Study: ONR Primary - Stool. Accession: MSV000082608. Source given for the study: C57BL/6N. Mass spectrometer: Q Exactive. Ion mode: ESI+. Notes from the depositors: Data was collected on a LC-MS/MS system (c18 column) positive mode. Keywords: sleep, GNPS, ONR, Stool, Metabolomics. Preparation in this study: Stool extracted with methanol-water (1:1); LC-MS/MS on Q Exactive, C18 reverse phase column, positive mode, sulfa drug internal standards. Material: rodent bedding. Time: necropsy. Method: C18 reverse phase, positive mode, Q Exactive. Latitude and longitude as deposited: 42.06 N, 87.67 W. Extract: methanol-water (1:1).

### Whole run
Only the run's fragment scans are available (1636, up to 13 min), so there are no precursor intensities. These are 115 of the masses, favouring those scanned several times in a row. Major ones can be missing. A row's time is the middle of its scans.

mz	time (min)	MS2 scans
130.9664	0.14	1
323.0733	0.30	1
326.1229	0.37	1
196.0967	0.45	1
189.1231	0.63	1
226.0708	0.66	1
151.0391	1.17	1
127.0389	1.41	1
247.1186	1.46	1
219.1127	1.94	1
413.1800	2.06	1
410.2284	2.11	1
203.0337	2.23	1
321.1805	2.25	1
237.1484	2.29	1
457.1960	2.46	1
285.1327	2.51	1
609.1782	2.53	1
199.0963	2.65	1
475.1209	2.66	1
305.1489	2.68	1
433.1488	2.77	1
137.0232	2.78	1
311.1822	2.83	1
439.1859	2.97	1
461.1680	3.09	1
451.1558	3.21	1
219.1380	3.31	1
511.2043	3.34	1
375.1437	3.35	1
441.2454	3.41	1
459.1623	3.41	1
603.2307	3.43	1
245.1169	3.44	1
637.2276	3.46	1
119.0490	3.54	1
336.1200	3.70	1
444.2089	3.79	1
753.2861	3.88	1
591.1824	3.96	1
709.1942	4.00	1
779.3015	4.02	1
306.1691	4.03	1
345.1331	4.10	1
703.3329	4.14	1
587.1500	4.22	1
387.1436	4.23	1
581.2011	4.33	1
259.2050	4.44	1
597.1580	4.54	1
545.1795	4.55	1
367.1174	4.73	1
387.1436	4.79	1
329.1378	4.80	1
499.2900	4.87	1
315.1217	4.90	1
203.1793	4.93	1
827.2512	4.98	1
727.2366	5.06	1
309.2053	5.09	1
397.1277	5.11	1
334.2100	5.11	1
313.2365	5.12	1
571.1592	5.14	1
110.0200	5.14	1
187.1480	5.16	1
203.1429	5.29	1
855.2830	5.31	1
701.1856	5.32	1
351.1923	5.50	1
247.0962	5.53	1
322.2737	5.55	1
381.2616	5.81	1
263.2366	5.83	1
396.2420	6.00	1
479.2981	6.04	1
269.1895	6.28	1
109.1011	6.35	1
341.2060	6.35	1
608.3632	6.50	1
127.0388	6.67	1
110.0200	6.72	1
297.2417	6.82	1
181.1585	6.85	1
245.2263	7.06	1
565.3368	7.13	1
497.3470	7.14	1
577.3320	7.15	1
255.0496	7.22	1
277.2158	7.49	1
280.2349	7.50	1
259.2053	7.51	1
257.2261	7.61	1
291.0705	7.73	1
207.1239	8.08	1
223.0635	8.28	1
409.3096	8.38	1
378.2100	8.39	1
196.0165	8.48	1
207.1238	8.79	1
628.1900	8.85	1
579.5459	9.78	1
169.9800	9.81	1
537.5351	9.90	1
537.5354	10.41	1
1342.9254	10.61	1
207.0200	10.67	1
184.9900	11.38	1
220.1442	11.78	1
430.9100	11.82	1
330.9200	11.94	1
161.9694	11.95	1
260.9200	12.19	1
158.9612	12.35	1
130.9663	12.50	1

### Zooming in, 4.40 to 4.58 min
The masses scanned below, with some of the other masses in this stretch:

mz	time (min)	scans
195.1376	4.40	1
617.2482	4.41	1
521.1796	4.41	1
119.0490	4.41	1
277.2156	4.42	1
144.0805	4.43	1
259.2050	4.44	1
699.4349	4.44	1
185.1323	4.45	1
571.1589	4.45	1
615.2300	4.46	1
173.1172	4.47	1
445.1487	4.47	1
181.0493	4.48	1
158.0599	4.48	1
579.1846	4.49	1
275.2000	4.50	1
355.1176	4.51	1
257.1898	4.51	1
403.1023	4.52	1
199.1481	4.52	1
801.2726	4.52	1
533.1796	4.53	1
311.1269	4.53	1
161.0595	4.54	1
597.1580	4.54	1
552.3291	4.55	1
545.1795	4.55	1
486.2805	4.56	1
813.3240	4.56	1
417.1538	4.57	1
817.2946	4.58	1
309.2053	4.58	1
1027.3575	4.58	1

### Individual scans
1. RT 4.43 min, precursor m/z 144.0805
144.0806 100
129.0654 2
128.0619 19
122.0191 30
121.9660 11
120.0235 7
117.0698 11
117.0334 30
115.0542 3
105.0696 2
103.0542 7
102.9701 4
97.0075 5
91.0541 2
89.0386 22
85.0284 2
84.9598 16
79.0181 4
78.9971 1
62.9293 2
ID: Best ion formula, uncertain: C10H10N+.

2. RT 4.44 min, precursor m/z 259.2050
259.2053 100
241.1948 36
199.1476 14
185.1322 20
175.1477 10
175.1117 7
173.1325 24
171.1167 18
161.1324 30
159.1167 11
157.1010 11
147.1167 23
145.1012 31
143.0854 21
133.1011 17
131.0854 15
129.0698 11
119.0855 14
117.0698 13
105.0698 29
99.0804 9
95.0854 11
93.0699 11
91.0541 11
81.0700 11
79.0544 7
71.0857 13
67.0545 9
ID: Composition C18H27O+; not identified further. Likely class: Fatty Acyls.
Annotated peaks:
- 259.2053 C18H27O+ (precursor)
- 241.1948 C18H25+ (H2O lost)
- 199.1476 C15H19+ (C3H8O lost)
- 185.1322 C14H17+ (C4H10O lost)
- 175.1477 C13H19+ (C5H8O lost)
- 175.1117 C12H15O+ (C6H12 lost)
- 173.1325 C13H17+ (C5H10O lost)
- 171.1167 C13H15+ (C5H12O lost)
- 161.1324 C12H17+ (C6H10O lost)
- 159.1167 C12H15+
- 157.1010 C12H13+
- 147.1167 C11H15+
- 145.1012 C11H13+
- 143.0854 C11H11+
- 133.1011 C10H13+
- 131.0854 C10H11+
- 129.0698 C10H9+
- 119.0855 C9H11+
- 117.0698 C9H9+
- 105.0698 C8H9+
- 99.0804 C6H11O+
- 95.0854 C7H11+
- 93.0699 C7H9+
- 91.0541 C7H7+
- 81.0700 C6H9+
- 79.0544 C6H7+
- 71.0857 C5H11+
- 67.0545 C5H7+

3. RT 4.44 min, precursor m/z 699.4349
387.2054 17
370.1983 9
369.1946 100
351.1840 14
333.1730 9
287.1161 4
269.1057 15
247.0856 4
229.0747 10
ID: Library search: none. Ranked ion formulas (unconfirmed): C39H65NaO7P+ 0.16.

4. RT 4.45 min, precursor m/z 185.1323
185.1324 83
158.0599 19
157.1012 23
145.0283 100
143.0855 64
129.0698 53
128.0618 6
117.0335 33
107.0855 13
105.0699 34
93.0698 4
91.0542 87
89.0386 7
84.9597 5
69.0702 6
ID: Composition C14H17+; not identified further.
Annotated peaks:
- 185.1324 C14H17+ (precursor)
- 157.1012 C12H13+ (C2H4 lost)
- 143.0855 C11H11+ (C3H6 lost)
- 129.0698 C10H9+ (C4H8 lost)
- 107.0855 C8H11+ (C6H6 lost)
- 105.0699 C8H9+ (C6H8 lost)
- 93.0698 C7H9+ (C7H8 lost)
- 91.0542 C7H7+ (C7H10 lost)
- 89.0386 C7H5+ (C7H12 lost)
- 69.0702 C5H9+

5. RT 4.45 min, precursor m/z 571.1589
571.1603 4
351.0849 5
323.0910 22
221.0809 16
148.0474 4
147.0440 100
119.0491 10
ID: Best ion formula, uncertain: C32H27O10+.
Annotated peaks:
- 571.1603 C32H27O10+ (precursor)
- 351.0849 C20H15O6+
- 323.0910 C19H15O5+
- 221.0809 C12H13O4+
- 147.0440 C9H7O2+
- 119.0491 C8H7O+

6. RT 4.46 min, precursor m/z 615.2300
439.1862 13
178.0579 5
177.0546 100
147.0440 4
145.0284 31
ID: Best ion formula, uncertain: C34H35N2O9+.
Annotated peaks:
- 439.1862 C24H27N2O6+
- 177.0546 C10H9O3+
- 147.0440 C9H7O2+
- 145.0284 C9H5O2+

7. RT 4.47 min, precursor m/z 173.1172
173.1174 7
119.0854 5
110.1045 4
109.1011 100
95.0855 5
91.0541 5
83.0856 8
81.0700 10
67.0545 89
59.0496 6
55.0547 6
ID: Composition C9H17O3+; not identified further.
Annotated peaks:
- 173.1174 C9H17O3+ (precursor)
- 119.0854 C9H11+ (3 H2O lost)
- 109.1011 C8H13+ (CH2O2 + H2O lost)
- 95.0855 C7H11+ (C2H6O3 lost)
- 91.0541 C7H7+
- 83.0856 C6H11+ (C3H6O3 lost)
- 81.0700 C6H9+ (C3H8O3 lost)
- 67.0545 C5H7+
- 59.0496 C3H7O+
- 55.0547 C4H7+

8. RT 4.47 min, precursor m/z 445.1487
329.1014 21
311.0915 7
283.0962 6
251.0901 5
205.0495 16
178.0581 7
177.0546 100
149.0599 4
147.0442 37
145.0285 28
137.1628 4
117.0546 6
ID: Likely formula C23H24O9 ([M+H]+, ion C23H25O9+).
Structure candidates for C23H24O9 [M+H]+, most likely first:
- Diferuloyl glycerol, COc1cc(C=CC(=O)OCC(O)COC(=O)C=Cc2ccc(O)c(OC)c2)ccc1O, p=14%
- COc1cc(C=CC(=O)C(O)(C(=O)C=Cc2ccc(O)c(OC)c2)C(O)CO)ccc1O (in silico), p=13%
- none of these, p=73%
Annotated peaks:
- 329.1014 C18H17O6+
- 311.0915 C18H15O5+
- 283.0962 C17H15O4+
- 205.0495 C11H9O4+
- 177.0546 C10H9O3+
- 149.0599 C9H9O2+
- 147.0442 C9H7O2+
- 145.0285 C9H5O2+
- 117.0546 C5H9O3+

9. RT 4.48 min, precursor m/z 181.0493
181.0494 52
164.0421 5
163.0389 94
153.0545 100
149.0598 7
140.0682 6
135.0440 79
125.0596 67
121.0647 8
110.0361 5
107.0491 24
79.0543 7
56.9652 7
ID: Composition C9H9O4+; not identified further.
Annotated peaks:
- 181.0494 C9H9O4+ (precursor)
- 163.0389 C9H7O3+ (H2O lost)
- 153.0545 C8H9O3+ (CO lost)
- 135.0440 C8H7O2+ (CH2O2 lost)
- 125.0596 C7H9O2+ (C2O2 lost)
- 107.0491 C7H7O+ (C2H2O3 lost)
- 79.0543 C6H7+

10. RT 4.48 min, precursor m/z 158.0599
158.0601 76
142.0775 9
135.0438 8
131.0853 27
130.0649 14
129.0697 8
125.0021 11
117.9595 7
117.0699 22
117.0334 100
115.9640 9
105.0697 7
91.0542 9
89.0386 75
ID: Best ion formula, uncertain: C10H8NO+.
Annotated peaks:
- 158.0601 C10H8NO+ (precursor)
- 130.0649 C9H8N+ (CO lost)
- 117.0334 C8H5O+ (C2H3N lost)
- 91.0542 C7H7+ (C3HNO lost)
- 89.0386 C7H5+ (C3H3NO lost)

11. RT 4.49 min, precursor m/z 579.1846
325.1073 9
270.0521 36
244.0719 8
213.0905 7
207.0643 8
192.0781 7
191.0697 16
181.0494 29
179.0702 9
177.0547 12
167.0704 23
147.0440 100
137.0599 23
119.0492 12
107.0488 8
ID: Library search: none. Ranked ion formulas (unconfirmed): C31H31O11+ 0.64. If right, neutral C31H30O11, [M+H]+. Under C31H31O11+: assigned ions: 325.1073 C19H17O5+, 213.0905 C14H13O2+, 207.0643 C11H11O4+, 191.0697 C11H11O3+, 181.0494 C9H9O4+, 179.0702 C10H11O3+, 177.0547 C10H9O3+, 167.0704 C9H11O3+, 147.0440 C9H7O2+, 137.0599 C8H9O2+, 119.0492 C8H7O+, 107.0488 C7H7O+.

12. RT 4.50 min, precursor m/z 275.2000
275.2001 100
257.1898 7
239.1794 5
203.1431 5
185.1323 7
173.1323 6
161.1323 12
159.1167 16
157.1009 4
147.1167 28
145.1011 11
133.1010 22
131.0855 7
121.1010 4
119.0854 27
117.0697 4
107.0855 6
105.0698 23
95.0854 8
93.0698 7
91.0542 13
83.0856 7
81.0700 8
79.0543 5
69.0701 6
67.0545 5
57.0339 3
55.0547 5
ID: Composition C18H27O2+; not identified further. Likely class: Fatty Acyls.
Annotated peaks:
- 275.2001 C18H27O2+ (precursor)
- 257.1898 C18H25O+ (H2O lost)
- 239.1794 C18H23+ (2 H2O lost)
- 203.1431 C14H19O+ (C4H8O lost)
- 185.1323 C14H17+ (C4H10O2 lost)
- 173.1323 C13H17+
- 161.1323 C12H17+
- 159.1167 C12H15+
- 157.1009 C12H13+
- 147.1167 C11H15+
- 145.1011 C11H13+
- 133.1010 C10H13+
- 131.0855 C10H11+
- 121.1010 C9H13+
- 119.0854 C9H11+
- 117.0697 C9H9+
- 107.0855 C8H11+
- 105.0698 C8H9+
- 95.0854 C7H11+
- 93.0698 C7H9+
- 91.0542 C7H7+
- 83.0856 C6H11+
- 81.0700 C6H9+
- 79.0543 C6H7+
- 69.0701 C5H9+
- 67.0545 C5H7+
- 57.0339 C3H5O+
- 55.0547 C4H7+

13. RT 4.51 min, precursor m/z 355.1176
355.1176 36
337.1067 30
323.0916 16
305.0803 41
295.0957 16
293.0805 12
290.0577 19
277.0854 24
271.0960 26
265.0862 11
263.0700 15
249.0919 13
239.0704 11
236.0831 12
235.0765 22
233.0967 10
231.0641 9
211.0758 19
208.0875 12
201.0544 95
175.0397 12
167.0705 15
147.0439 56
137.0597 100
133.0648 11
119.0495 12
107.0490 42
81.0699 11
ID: Composition C20H19O6+; not identified further.
Annotated peaks:
- 355.1176 C20H19O6+ (precursor)
- 337.1067 C20H17O5+ (H2O lost)
- 323.0916 C19H15O5+ (CH4O lost)
- 305.0803 C19H13O4+
- 295.0957 C18H15O4+ (C2H4O2 lost)
- 293.0805 C18H13O4+ (C2H6O2 lost)
- 290.0577 C18H10O4+•
- 277.0854 C18H13O3+ (C2H6O3 lost)
- 271.0960 C16H15O4+ (C4H4O2 lost)
- 265.0862 C17H13O3+ (C3H6O3 lost)
- 263.0700 C17H11O3+ (C3H8O3 lost)
- 239.0704 C15H11O3+
- 236.0831 C16H12O2+•
- 233.0967 C17H13O+
- 231.0641 C13H11O4+
- 211.0758 C14H11O2+
- 208.0875 C15H12O+•
- 201.0544 C12H9O3+
- 175.0397 C10H7O3+
- 167.0705 C9H11O3+
- 147.0439 C9H7O2+
- 137.0597 C8H9O2+
- 133.0648 C9H9O+
- 119.0495 C8H7O+
- 107.0490 C7H7O+
- 81.0699 C6H9+

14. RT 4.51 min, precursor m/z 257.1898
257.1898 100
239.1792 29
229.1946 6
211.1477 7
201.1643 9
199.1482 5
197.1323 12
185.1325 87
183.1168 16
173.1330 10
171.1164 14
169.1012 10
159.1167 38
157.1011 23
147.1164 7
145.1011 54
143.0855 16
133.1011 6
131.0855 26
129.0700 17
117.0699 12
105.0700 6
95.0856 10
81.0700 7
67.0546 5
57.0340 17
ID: Composition C18H25O+; not identified further.
Annotated peaks:
- 257.1898 C18H25O+ (precursor)
- 239.1792 C18H23+ (H2O lost)
- 229.1946 C17H25+ (CO lost)
- 211.1477 C16H19+ (C2H6O lost)
- 201.1643 C15H21+ (C3H4O lost)
- 199.1482 C15H19+ (C3H6O lost)
- 197.1323 C15H17+ (C3H8O lost)
- 185.1325 C14H17+ (C4H8O lost)
- 183.1168 C14H15+ (C4H10O lost)
- 173.1330 C13H17+ (C5H8O lost)
- 171.1164 C13H15+ (C5H10O lost)
- 169.1012 C13H13+ (C5H12O lost)
- 159.1167 C12H15+ (C6H10O lost)
- 157.1011 C12H13+
- 147.1164 C11H15+
- 145.1011 C11H13+
- 143.0855 C11H11+
- 133.1011 C10H13+
- 131.0855 C10H11+
- 129.0700 C10H9+
- 117.0699 C9H9+
- 105.0700 C8H9+
- 95.0856 C7H11+
- 81.0700 C6H9+
- 67.0546 C5H7+
- 57.0340 C3H5O+

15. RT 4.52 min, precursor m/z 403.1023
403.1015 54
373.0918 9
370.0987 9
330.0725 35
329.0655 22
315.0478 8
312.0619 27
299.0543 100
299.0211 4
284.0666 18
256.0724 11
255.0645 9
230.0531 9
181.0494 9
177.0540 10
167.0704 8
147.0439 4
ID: Likely formula C20H18O9 ([M+H]+, ion C20H19O9+). Likely class: Flavonoids.
Annotated peaks:
- 403.1015 C20H19O9+ (precursor)
- 373.0918 C19H17O8+ (CH2O lost)
- 330.0725 C17H14O7+•
- 329.0655 C17H13O7+ (C3H6O2 lost)
- 312.0619 C17H12O6+•
- 299.0543 C16H11O6+
- 256.0724 C15H12O4+•
- 255.0645 C15H11O4+
- 181.0494 C9H9O4+
- 177.0540 C10H9O3+
- 167.0704 C9H11O3+
- 147.0439 C9H7O2+

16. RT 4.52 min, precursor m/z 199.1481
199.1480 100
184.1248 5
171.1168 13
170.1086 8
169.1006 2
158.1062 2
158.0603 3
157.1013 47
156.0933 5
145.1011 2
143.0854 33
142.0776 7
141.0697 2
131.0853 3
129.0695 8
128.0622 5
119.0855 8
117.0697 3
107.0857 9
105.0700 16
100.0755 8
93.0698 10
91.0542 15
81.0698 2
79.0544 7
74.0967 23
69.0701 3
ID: Composition C15H19+; not identified further.
Annotated peaks:
- 199.1480 C15H19+ (precursor)
- 184.1248 C14H16+•
- 171.1168 C13H15+ (C2H4 lost)
- 170.1086 C13H14+•
- 169.1006 C13H13+ (C2H6 lost)
- 157.1013 C12H13+ (C3H6 lost)
- 156.0933 C12H12+•
- 145.1011 C11H13+ (C4H6 lost)
- 143.0854 C11H11+ (C4H8 lost)
- 142.0776 C11H10+•
- 141.0697 C11H9+ (C4H10 lost)
- 131.0853 C10H11+ (C5H8 lost)
- 129.0695 C10H9+ (C5H10 lost)
- 128.0622 C10H8+•
- 119.0855 C9H11+ (C6H8 lost)
- 117.0697 C9H9+ (C6H10 lost)
- 107.0857 C8H11+ (C7H8 lost)
- 105.0700 C8H9+ (C7H10 lost)
- 93.0698 C7H9+
- 91.0542 C7H7+
- 81.0698 C6H9+
- 79.0544 C6H7+
- 69.0701 C5H9+

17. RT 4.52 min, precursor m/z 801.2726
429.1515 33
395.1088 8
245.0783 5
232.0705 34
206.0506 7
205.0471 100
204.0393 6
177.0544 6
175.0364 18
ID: Best ion formula, uncertain: C41H46NaO15+.
Annotated peaks:
- 429.1515 C21H26NaO8+
- 395.1088 C20H20NaO7+
- 245.0783 C12H14NaO4+
- 232.0705 C11H13NaO4+•
- 205.0471 C9H10NaO4+
- 177.0544 C10H9O3+
- 175.0364 C8H8NaO3+

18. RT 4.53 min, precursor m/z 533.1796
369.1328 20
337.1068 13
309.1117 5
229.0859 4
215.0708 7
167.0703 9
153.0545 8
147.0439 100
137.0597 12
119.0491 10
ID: Likely formula C30H28O9 ([M+H]+, ion C30H29O9+).
Annotated peaks:
- 369.1328 C21H21O6+
- 337.1068 C20H17O5+
- 309.1117 C19H17O4+
- 229.0859 C14H13O3+
- 215.0708 C13H11O3+
- 167.0703 C9H11O3+
- 153.0545 C8H9O3+
- 147.0439 C9H7O2+
- 137.0597 C8H9O2+
- 119.0491 C8H7O+

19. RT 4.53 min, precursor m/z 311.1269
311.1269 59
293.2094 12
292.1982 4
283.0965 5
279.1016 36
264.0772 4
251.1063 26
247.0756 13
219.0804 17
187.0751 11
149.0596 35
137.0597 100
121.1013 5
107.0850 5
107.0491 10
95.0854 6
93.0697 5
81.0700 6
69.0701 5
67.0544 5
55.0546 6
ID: Composition C19H19O4+; not identified further.
Annotated peaks:
- 311.1269 C19H19O4+ (precursor)
- 283.0965 C17H15O4+ (C2H4 lost)
- 279.1016 C18H15O3+ (CH4O lost)
- 251.1063 C17H15O2+ (C2H4O2 lost)
- 247.0756 C17H11O2+
- 219.0804 C16H11O+ (C3H8O3 lost)
- 187.0751 C12H11O2+
- 149.0596 C9H9O2+
- 137.0597 C8H9O2+
- 121.1013 C9H13+
- 107.0850 C8H11+
- 107.0491 C7H7O+
- 95.0854 C7H11+
- 93.0697 C7H9+
- 81.0700 C6H9+
- 69.0701 C5H9+
- 67.0544 C5H7+
- 55.0546 C4H7+

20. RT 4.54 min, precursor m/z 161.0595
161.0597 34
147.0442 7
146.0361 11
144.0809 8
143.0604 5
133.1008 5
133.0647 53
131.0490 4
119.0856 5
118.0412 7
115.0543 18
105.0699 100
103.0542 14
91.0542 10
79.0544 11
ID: Composition C10H9O2+; not identified further.
Annotated peaks:
- 161.0597 C10H9O2+ (precursor)
- 147.0442 C9H7O2+ (CH2 lost)
- 146.0361 C9H6O2+•
- 133.0647 C9H9O+ (CO lost)
- 131.0490 C9H7O+ (CH2O lost)
- 115.0543 C9H7+ (CH2O2 lost)
- 105.0699 C8H9+ (C2O2 lost)
- 103.0542 C8H7+ (C2H2O2 lost)
- 91.0542 C7H7+ (C3H2O2 lost)
- 79.0544 C6H7+ (C4H2O2 lost)

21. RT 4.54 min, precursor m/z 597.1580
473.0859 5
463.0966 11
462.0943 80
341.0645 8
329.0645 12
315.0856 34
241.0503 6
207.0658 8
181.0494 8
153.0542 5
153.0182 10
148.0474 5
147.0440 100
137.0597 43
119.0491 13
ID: Likely formula C30H28O13 ([M+H]+, ion C30H29O13+).
Annotated peaks:
- 462.0943 C25H18O9+•
- 341.0645 C18H13O7+
- 329.0645 C17H13O7+
- 315.0856 C17H15O6+
- 241.0503 C14H9O4+
- 207.0658 C11H11O4+
- 181.0494 C9H9O4+
- 153.0542 C8H9O3+
- 153.0182 C7H5O4+
- 147.0440 C9H7O2+
- 137.0597 C8H9O2+
- 119.0491 C8H7O+

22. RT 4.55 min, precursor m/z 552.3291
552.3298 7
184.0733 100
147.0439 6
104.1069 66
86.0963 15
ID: A weak lead: LPC 18:2;O2, C26H50NO9P, [M+H]+.
Annotated peaks:
- 552.3298 C26H51NO9P+ (precursor)
- 184.0733 C5H15NO4P+
- 147.0439 C9H7O2+
- 104.1069 C5H14NO+
- 86.0963 C5H12N+

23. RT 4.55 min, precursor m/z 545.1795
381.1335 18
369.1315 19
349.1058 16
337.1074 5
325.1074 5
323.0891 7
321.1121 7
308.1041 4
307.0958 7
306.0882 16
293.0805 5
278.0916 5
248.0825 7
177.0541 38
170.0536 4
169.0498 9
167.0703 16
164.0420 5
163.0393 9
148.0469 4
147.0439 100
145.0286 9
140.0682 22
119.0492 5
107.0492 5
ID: Best ion formula, uncertain: C31H29O9+. This scan alone may not settle the call.
Annotated peaks:
- 381.1335 C22H21O6+
- 349.1058 C21H17O5+
- 337.1074 C20H17O5+
- 325.1074 C19H17O5+
- 321.1121 C20H17O4+
- 307.0958 C19H15O4+
- 306.0882 C19H14O4+•
- 293.0805 C18H13O4+
- 177.0541 C10H9O3+
- 169.0498 C8H9O4+
- 167.0703 C9H11O3+
- 163.0393 C9H7O3+
- 147.0439 C9H7O2+
- 145.0286 C9H5O2+
- 119.0492 C8H7O+
- 107.0492 C7H7O+

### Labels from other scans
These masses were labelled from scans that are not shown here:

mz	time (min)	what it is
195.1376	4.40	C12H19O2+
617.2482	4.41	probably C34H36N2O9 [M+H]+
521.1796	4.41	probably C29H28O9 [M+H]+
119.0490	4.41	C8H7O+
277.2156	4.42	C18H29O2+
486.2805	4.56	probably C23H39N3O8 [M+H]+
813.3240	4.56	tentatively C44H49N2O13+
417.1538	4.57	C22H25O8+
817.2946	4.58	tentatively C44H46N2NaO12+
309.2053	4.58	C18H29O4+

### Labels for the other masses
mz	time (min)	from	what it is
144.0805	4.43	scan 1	tentatively C10H10N+
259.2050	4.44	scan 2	C18H27O+
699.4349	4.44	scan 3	no label
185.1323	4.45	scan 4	C14H17+
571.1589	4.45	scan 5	tentatively C32H27O10+
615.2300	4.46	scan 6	tentatively C34H35N2O9+
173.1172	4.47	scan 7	C9H17O3+
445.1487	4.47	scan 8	probably C23H24O9 [M+H]+
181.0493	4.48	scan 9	C9H9O4+
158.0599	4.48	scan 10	tentatively C10H8NO+
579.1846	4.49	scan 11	no label
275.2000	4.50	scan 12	C18H27O2+
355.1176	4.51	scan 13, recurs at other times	C20H19O6+ (perhaps background, or a peak's tail)
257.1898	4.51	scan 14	C18H25O+
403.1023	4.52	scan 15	probably C20H18O9 [M+H]+
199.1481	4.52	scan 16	C15H19+
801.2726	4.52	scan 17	tentatively C41H46NaO15+
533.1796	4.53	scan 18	probably C30H28O9 [M+H]+
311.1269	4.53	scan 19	C19H19O4+
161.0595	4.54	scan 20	C10H9O2+
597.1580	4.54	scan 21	probably C30H28O13 [M+H]+
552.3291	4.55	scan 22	tentatively LPC 18:2;O2, C26H50NO9P [M+H]+
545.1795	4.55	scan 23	tentatively C31H29O9+
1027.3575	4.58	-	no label